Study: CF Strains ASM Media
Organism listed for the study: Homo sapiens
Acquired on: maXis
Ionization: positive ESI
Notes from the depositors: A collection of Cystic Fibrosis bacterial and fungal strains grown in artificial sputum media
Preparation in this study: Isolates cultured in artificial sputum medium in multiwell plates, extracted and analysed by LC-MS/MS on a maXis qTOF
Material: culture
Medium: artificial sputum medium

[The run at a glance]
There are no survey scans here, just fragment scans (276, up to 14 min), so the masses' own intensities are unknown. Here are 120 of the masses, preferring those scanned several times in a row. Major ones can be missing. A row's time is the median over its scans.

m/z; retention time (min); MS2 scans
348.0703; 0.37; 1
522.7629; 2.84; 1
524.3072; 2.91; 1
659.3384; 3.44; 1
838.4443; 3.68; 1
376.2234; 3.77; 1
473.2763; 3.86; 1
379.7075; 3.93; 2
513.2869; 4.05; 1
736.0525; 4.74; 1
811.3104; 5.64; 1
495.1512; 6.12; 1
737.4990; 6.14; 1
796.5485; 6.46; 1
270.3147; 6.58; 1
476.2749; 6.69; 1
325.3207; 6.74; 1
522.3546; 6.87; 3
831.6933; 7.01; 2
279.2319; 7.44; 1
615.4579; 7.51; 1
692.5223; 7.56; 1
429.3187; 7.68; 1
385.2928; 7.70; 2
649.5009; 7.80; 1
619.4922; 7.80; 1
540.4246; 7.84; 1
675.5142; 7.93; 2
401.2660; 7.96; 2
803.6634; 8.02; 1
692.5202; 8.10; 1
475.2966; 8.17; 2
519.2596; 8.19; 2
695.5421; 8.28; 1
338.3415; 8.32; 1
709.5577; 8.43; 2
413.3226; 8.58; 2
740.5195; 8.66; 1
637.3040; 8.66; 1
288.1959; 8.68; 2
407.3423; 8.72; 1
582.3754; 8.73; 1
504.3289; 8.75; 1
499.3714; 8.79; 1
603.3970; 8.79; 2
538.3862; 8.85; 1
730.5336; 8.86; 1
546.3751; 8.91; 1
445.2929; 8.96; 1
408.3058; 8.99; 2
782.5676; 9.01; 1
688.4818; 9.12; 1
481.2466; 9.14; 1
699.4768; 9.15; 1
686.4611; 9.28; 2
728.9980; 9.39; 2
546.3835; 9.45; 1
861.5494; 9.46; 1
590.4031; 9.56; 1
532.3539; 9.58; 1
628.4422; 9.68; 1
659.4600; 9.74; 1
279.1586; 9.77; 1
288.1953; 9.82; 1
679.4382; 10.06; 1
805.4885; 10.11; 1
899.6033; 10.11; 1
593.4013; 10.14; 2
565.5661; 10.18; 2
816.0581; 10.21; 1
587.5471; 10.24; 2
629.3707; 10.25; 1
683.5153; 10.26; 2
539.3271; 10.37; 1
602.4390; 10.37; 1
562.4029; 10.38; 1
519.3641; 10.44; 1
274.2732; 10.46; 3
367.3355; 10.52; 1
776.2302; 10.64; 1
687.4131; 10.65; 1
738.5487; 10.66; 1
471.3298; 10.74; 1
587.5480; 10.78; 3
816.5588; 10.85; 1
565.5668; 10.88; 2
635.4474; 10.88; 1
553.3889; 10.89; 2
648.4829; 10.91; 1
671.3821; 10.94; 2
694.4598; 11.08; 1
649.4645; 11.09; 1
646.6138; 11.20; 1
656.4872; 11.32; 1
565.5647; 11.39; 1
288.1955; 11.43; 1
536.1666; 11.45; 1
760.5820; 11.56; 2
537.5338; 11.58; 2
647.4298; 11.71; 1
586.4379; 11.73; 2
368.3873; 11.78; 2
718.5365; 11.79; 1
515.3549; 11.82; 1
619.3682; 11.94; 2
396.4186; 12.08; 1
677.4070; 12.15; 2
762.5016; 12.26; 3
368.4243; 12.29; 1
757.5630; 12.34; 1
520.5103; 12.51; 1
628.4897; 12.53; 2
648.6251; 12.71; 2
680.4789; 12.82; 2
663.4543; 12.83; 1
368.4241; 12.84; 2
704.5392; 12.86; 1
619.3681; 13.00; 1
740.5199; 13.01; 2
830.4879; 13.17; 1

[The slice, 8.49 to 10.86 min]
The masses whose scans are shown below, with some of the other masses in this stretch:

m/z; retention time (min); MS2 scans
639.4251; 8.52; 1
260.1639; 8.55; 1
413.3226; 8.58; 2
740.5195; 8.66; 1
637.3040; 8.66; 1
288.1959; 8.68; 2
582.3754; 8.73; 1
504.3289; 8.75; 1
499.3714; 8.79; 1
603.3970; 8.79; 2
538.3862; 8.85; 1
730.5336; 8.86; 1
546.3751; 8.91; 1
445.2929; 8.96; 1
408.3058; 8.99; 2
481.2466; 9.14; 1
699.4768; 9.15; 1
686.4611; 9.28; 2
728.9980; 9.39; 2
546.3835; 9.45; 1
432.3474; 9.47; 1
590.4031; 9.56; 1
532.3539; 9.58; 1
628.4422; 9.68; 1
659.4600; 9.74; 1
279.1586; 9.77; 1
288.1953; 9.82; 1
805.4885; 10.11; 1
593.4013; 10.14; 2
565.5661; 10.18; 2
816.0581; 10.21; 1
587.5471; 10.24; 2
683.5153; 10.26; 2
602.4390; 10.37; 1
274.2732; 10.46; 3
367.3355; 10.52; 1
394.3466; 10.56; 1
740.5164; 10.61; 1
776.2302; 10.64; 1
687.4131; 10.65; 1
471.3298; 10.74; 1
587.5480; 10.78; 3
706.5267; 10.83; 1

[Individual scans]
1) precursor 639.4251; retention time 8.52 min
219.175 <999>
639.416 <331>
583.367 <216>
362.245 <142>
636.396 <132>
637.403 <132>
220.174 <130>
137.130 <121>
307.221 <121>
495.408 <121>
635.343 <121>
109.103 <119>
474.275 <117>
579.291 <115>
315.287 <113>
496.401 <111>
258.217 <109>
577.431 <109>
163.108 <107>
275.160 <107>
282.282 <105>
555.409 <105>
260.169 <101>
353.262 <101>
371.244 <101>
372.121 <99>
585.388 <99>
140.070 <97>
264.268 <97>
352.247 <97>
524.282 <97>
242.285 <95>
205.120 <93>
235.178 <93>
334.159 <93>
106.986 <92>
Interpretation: Ion formula probably C39H59O7+. Another ion of the same compound would help confirm this.

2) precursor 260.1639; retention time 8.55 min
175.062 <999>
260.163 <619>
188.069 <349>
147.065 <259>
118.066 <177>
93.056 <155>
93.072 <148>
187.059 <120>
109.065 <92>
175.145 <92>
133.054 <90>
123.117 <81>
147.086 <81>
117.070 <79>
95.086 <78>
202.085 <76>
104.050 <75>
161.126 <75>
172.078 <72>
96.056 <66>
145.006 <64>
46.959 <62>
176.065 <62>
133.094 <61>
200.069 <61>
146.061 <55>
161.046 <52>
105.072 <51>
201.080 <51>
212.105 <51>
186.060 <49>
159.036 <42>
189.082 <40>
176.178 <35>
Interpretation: Tentatively 2-heptyl-3-hydroxy-4(1H)-Quinolone, CCCCCCCc1nc2ccccc2c(O)c1O (C16H21NO2, [M+H]+). (p = 0.54).
Annotated peaks: 260.163 C16H22NO2+ precursor; 202.085 C12H12NO2+; 188.069 C11H10NO2+; 146.061 C9H8NO+; 123.117 C9H15+; 118.066 C8H8N+; 117.070 C9H9+; 109.065 C7H9O+; 104.050 C7H6N+; 95.086 C7H11+
Possible structures for C16H21NO2 [M+H]+ (probability): 0.54 2-heptyl-3-hydroxy-4(1H)-Quinolone, CCCCCCCc1nc2ccccc2c(O)c1O; 0.46 not listed

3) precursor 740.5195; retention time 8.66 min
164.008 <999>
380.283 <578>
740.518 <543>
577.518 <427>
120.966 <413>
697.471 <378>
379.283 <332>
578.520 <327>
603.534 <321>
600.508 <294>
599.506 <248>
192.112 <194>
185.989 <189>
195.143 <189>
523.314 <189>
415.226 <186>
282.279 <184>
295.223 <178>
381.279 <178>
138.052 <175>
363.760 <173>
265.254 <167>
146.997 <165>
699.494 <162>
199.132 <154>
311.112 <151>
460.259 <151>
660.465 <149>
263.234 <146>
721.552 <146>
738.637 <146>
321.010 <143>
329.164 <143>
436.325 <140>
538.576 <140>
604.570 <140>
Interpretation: Tentatively the lipid PE 34:1 (C39H76NO8P, [M+Na]+). (p = 0.57).
Annotated peaks: 740.518 C39H76NNaO8P+ precursor; 660.465 C35H67NO8P+; 603.534 C37H72NaO4+; 523.314 C27H49NaO6P+; 415.226 C21H36O6P+; 295.223 C16H32NaO3+; 282.279 C18H36NO+; 265.254 C18H33O+; 263.234 C16H32NaO+; 164.008 C2H8NNaO4P+; 138.052 C5H9NNaO2+

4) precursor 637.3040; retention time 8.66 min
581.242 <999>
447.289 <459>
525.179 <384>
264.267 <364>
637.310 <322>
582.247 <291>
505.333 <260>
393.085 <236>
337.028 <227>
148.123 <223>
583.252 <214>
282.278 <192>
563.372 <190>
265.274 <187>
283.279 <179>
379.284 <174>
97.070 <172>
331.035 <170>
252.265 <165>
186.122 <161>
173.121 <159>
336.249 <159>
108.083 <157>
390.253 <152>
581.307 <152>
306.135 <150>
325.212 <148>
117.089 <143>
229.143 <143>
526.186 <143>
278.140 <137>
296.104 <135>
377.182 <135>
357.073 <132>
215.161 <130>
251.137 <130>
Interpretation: Losses from the precursor: C4H8 to 581.242. Formula: undetermined. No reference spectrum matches.

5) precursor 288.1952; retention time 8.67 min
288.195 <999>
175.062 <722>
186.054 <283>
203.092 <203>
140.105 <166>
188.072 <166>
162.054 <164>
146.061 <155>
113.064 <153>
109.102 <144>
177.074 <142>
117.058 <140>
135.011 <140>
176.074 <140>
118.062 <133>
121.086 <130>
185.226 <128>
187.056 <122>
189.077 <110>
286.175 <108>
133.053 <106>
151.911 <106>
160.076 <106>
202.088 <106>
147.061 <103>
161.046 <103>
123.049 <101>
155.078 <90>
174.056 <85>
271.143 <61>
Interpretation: The ion is C18H26NO2+. (p = 0.90). Likely class: Quinolines and derivatives.
Annotated peaks: 288.195 C18H26NO2+ precursor; 202.088 C12H12NO2+; 188.072 C11H10NO2+; 174.056 C10H8NO2+; 162.054 C9H8NO2+; 160.076 C10H10NO+; 146.061 C9H8NO+; 109.102 C8H13+

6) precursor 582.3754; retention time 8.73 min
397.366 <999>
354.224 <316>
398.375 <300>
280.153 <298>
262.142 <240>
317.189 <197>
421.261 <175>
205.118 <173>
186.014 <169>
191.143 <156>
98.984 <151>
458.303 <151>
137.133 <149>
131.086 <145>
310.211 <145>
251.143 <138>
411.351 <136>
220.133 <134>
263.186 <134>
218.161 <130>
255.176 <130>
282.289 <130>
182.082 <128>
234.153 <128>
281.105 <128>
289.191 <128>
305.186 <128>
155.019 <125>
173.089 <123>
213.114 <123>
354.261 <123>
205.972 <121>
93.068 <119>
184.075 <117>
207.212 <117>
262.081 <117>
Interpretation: Tentatively the lipid LPS 22:0 (C28H56NO9P, [M+H]+). This scan alone may not settle the call. (p = 0.50).
Annotated peaks: 397.366 C25H49O3+; 354.261 C20H36NO4+; 305.186 C15H30O4P+; 289.191 C15H30O3P+; 280.153 C15H22NO4+; 263.186 C13H27O5+; 262.142 C15H20NO3+; 255.176 C18H23O+; 251.143 C18H19O+; 220.133 C13H18NO2+; 213.114 C11H17O4+; 207.212 C15H27+; 191.143 C13H19O+; 182.082 C9H12NO3+; 137.133 C10H17+; 131.086 C10H11+; 98.984 H4O4P+

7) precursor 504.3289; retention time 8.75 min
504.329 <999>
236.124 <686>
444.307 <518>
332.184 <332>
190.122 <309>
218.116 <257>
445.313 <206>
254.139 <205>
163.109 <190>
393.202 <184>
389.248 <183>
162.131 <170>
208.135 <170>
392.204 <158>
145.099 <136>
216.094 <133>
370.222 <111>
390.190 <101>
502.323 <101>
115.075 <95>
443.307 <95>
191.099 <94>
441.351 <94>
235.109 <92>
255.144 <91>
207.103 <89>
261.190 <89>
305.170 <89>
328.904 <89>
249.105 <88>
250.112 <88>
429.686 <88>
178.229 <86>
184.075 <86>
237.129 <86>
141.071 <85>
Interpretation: Losses from the precursor: C2H4O2 to 444.307. Formula candidates: C27H47NNaO6+, score 0.08. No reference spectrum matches.

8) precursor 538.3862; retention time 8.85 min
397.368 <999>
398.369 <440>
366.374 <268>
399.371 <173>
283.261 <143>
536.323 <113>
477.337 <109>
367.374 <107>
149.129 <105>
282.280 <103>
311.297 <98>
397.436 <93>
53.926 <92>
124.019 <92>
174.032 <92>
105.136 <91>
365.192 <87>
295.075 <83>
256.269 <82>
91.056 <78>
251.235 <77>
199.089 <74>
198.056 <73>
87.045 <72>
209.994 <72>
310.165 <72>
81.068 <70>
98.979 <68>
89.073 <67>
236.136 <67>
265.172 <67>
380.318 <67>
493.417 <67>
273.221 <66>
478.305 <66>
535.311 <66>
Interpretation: [M+H]+ of LPE 22:0, C27H56NO7P (rule-based lipid annotation). The spectrum gives chain length, not branching or attachment site.
Annotated peaks: 477.337 C25H50O6P+; 397.368 C25H49O3+; 366.374 C24H48NO+; 311.297 C20H39O2+; 283.261 C18H35O2+; 282.280 C18H36NO+; 273.221 C19H29O+; 251.235 C17H31O+; 174.032 C6H9NO3P+; 87.045 C4H7O2+

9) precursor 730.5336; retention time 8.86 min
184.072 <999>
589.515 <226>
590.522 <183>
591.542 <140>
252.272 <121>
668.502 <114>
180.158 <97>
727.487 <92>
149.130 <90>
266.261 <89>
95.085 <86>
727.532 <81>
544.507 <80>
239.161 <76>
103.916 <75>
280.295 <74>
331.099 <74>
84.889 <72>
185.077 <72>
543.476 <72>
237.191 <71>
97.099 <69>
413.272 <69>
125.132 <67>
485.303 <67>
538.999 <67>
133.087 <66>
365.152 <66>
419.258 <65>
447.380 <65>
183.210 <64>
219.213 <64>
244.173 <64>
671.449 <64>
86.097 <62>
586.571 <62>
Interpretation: Ion formula probably C40H77NO8P+. (p = 0.74).
Annotated peaks: 668.502 C38H71NO6P+; 589.515 C38H69O4+; 544.507 C36H66NO2+; 543.476 C36H63O3+; 485.303 C26H46O6P+; 447.380 C29H51O3+; 419.258 C21H40O6P+; 184.072 C5H15NO4P+; 183.210 C13H27+; 125.132 C9H17+; 95.085 C7H11+; 86.097 C5H12N+

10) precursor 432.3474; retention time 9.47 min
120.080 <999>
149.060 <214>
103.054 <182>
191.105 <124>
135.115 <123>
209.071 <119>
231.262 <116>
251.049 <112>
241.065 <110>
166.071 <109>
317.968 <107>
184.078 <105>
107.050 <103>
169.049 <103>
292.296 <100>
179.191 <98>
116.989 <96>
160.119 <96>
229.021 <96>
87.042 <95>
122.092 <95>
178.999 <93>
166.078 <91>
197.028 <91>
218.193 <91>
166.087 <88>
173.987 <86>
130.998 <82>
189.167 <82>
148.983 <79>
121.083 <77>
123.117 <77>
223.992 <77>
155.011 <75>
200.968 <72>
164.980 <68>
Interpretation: The ion is C27H46NO3+. (p = 0.98).
Annotated peaks: 166.087 C9H12NO2+; 149.060 C9H9O2+; 123.117 C9H15+; 120.080 C8H10N+; 107.050 C7H7O+; 103.054 C8H7+

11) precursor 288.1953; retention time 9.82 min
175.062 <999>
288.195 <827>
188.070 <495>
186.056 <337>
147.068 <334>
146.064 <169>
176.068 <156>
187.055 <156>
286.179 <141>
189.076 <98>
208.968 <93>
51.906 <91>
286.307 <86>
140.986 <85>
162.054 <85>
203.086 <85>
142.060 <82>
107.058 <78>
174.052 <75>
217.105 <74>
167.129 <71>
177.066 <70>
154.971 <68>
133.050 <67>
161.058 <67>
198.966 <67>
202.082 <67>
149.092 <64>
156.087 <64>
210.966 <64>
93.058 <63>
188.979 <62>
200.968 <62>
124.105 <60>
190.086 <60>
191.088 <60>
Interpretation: The ion is C18H26NO2+. (p = 0.97).
Annotated peaks: 288.195 C18H26NO2+ precursor; 190.086 C11H12NO2+; 188.070 C11H10NO2+

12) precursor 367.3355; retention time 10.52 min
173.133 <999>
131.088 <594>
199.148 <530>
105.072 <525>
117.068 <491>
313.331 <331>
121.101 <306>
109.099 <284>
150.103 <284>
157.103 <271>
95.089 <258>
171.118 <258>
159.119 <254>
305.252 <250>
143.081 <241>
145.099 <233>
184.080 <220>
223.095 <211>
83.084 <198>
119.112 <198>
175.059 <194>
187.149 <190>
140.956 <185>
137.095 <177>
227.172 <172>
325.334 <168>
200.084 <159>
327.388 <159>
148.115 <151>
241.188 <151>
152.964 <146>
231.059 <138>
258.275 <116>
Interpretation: Ion formula probably C27H43+. Much of the strong signal is not assigned to this ion.

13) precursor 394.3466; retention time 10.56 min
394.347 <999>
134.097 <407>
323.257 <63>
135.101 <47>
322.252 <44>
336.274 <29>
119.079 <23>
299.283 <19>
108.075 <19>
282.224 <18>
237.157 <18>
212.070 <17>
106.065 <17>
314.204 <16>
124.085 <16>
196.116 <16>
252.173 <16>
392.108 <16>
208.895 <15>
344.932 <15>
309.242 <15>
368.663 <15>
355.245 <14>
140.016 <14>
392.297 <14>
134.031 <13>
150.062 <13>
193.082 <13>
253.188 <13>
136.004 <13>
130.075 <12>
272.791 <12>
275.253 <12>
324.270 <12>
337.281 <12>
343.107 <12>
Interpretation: Tentatively DODPA, CC(C)(C)CC(C)(C)c1ccc(Nc2ccc(C(C)(C)CC(C)(C)C)cc2)cc1 (C28H43N, [M+H]+). (p = 0.55).
Annotated peaks: 394.347 C28H44N+ precursor; 322.252 C23H32N+; 134.097 C9H12N+; 106.065 C7H8N+
Possible structures for C28H43N [M+H]+ (probability): 0.55 DODPA, CC(C)(C)CC(C)(C)c1ccc(Nc2ccc(C(C)(C)CC(C)(C)C)cc2)cc1; 0.08 CCC(C)CC(C)(C)c1ccc(Nc2ccc(C(C)(C)CC(C)(C)C)cc2)cc1; 0.37 not listed

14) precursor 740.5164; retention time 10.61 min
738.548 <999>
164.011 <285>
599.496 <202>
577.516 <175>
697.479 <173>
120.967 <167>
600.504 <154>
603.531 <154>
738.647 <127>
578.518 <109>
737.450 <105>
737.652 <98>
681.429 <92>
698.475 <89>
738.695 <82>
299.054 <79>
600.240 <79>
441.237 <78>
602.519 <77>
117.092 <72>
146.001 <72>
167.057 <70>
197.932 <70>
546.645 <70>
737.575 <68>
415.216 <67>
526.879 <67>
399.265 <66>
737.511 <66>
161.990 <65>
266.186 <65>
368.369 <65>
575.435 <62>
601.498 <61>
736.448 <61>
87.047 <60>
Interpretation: Ion formula probably C39H76NNaO8P+. This scan alone may not settle the call.

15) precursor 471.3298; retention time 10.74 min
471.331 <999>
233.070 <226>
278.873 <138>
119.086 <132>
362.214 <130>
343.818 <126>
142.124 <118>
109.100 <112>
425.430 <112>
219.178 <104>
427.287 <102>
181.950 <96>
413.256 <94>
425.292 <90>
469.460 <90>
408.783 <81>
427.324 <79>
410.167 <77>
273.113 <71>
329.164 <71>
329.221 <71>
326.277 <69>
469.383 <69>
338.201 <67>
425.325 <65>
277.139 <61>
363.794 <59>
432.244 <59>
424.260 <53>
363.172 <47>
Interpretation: Losses from the precursor: CH2O2 to 425.325. Fragments with one fitting formula: 142.124 C8H16NO+, 119.086 C9H11+. Formula: undetermined. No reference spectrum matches.

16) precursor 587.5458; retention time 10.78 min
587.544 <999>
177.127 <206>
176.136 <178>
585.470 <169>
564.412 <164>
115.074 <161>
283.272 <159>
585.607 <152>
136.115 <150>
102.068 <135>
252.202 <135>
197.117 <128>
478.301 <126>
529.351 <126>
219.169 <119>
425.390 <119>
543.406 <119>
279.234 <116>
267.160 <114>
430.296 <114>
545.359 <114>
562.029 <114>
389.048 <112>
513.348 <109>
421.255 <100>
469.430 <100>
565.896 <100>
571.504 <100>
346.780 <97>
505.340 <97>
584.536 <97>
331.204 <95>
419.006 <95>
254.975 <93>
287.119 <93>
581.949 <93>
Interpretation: Ion formula probably C36H72N2NaO2+. Another ion of the same compound would help confirm this.

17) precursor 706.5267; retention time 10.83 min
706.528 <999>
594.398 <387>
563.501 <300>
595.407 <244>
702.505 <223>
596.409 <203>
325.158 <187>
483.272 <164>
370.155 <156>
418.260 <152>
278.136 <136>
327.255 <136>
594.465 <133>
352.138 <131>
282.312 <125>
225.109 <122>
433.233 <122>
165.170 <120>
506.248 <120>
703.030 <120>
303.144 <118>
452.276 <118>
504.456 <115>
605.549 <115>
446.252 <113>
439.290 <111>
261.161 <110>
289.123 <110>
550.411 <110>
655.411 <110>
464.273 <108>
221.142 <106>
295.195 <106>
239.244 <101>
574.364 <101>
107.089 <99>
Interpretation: Ion formula probably C41H72NO8+.
Annotated peaks: 706.528 C41H72NO8+ precursor; 594.398 C33H56NO8+; 563.501 C36H67O4+; 550.411 C32H56NO6+; 418.260 C24H36NO5+; 352.138 C17H22NO7+; 327.255 C19H35O4+; 325.158 C24H21O+; 303.144 C14H23O7+; 289.123 C20H17O2+

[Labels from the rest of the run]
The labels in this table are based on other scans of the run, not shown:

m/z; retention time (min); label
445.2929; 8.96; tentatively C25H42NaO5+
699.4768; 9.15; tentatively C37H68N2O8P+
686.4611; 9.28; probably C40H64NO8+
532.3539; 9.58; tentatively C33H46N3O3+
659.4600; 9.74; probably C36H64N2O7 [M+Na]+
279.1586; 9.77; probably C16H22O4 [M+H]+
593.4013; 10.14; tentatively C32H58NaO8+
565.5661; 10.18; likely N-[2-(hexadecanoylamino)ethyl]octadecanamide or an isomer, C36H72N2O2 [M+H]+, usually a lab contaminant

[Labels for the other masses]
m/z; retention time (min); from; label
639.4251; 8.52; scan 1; tentatively C39H59O7+
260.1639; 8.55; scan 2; tentatively 2-heptyl-3-hydroxy-4(1H)-Quinolone, C16H21NO2 [M+H]+
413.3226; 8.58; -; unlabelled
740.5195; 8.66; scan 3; tentatively PE 34:1, C39H76NO8P [M+Na]+
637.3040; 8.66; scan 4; unlabelled
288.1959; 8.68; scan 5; C18H26NO2+
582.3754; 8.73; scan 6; tentatively LPS 22:0, C28H56NO9P [M+H]+
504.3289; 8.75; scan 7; unlabelled
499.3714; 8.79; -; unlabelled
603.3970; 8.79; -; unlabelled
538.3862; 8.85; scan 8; LPE 22:0, C27H56NO7P [M+H]+
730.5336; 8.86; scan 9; tentatively C40H77NO8P+
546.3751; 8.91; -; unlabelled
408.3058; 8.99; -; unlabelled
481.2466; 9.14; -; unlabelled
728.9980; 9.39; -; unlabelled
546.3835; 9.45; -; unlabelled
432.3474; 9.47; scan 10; C27H46NO3+
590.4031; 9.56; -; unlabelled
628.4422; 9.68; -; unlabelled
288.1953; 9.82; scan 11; C18H26NO2+
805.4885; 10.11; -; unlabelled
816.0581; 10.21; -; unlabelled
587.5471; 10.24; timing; probably [M+Na]+ of the molecule that gives 565.5661 (likely N-[2-(hexadecanoylamino)ethyl]octadecanamide or an isomer), usually a lab contaminant
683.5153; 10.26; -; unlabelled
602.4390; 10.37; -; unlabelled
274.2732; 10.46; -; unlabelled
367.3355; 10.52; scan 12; tentatively C27H43+ (the spectrum may be mixed)
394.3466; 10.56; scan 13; tentatively DODPA, C28H43N [M+H]+, usually a lab contaminant
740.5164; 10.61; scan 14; tentatively C39H76NNaO8P+
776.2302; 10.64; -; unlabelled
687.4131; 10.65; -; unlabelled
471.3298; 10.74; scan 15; unlabelled
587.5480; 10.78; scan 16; tentatively C36H72N2NaO2+
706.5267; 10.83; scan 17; tentatively C41H72NO8+

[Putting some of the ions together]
- At 10.18 min, 2 masses probably come from one molecule, likely N-[2-(hexadecanoylamino)ethyl]octadecanamide or an isomer (C36H72N2O2), usually a lab contaminant: 565.5661 [M+H]+ and 587.5471 [M+Na]+.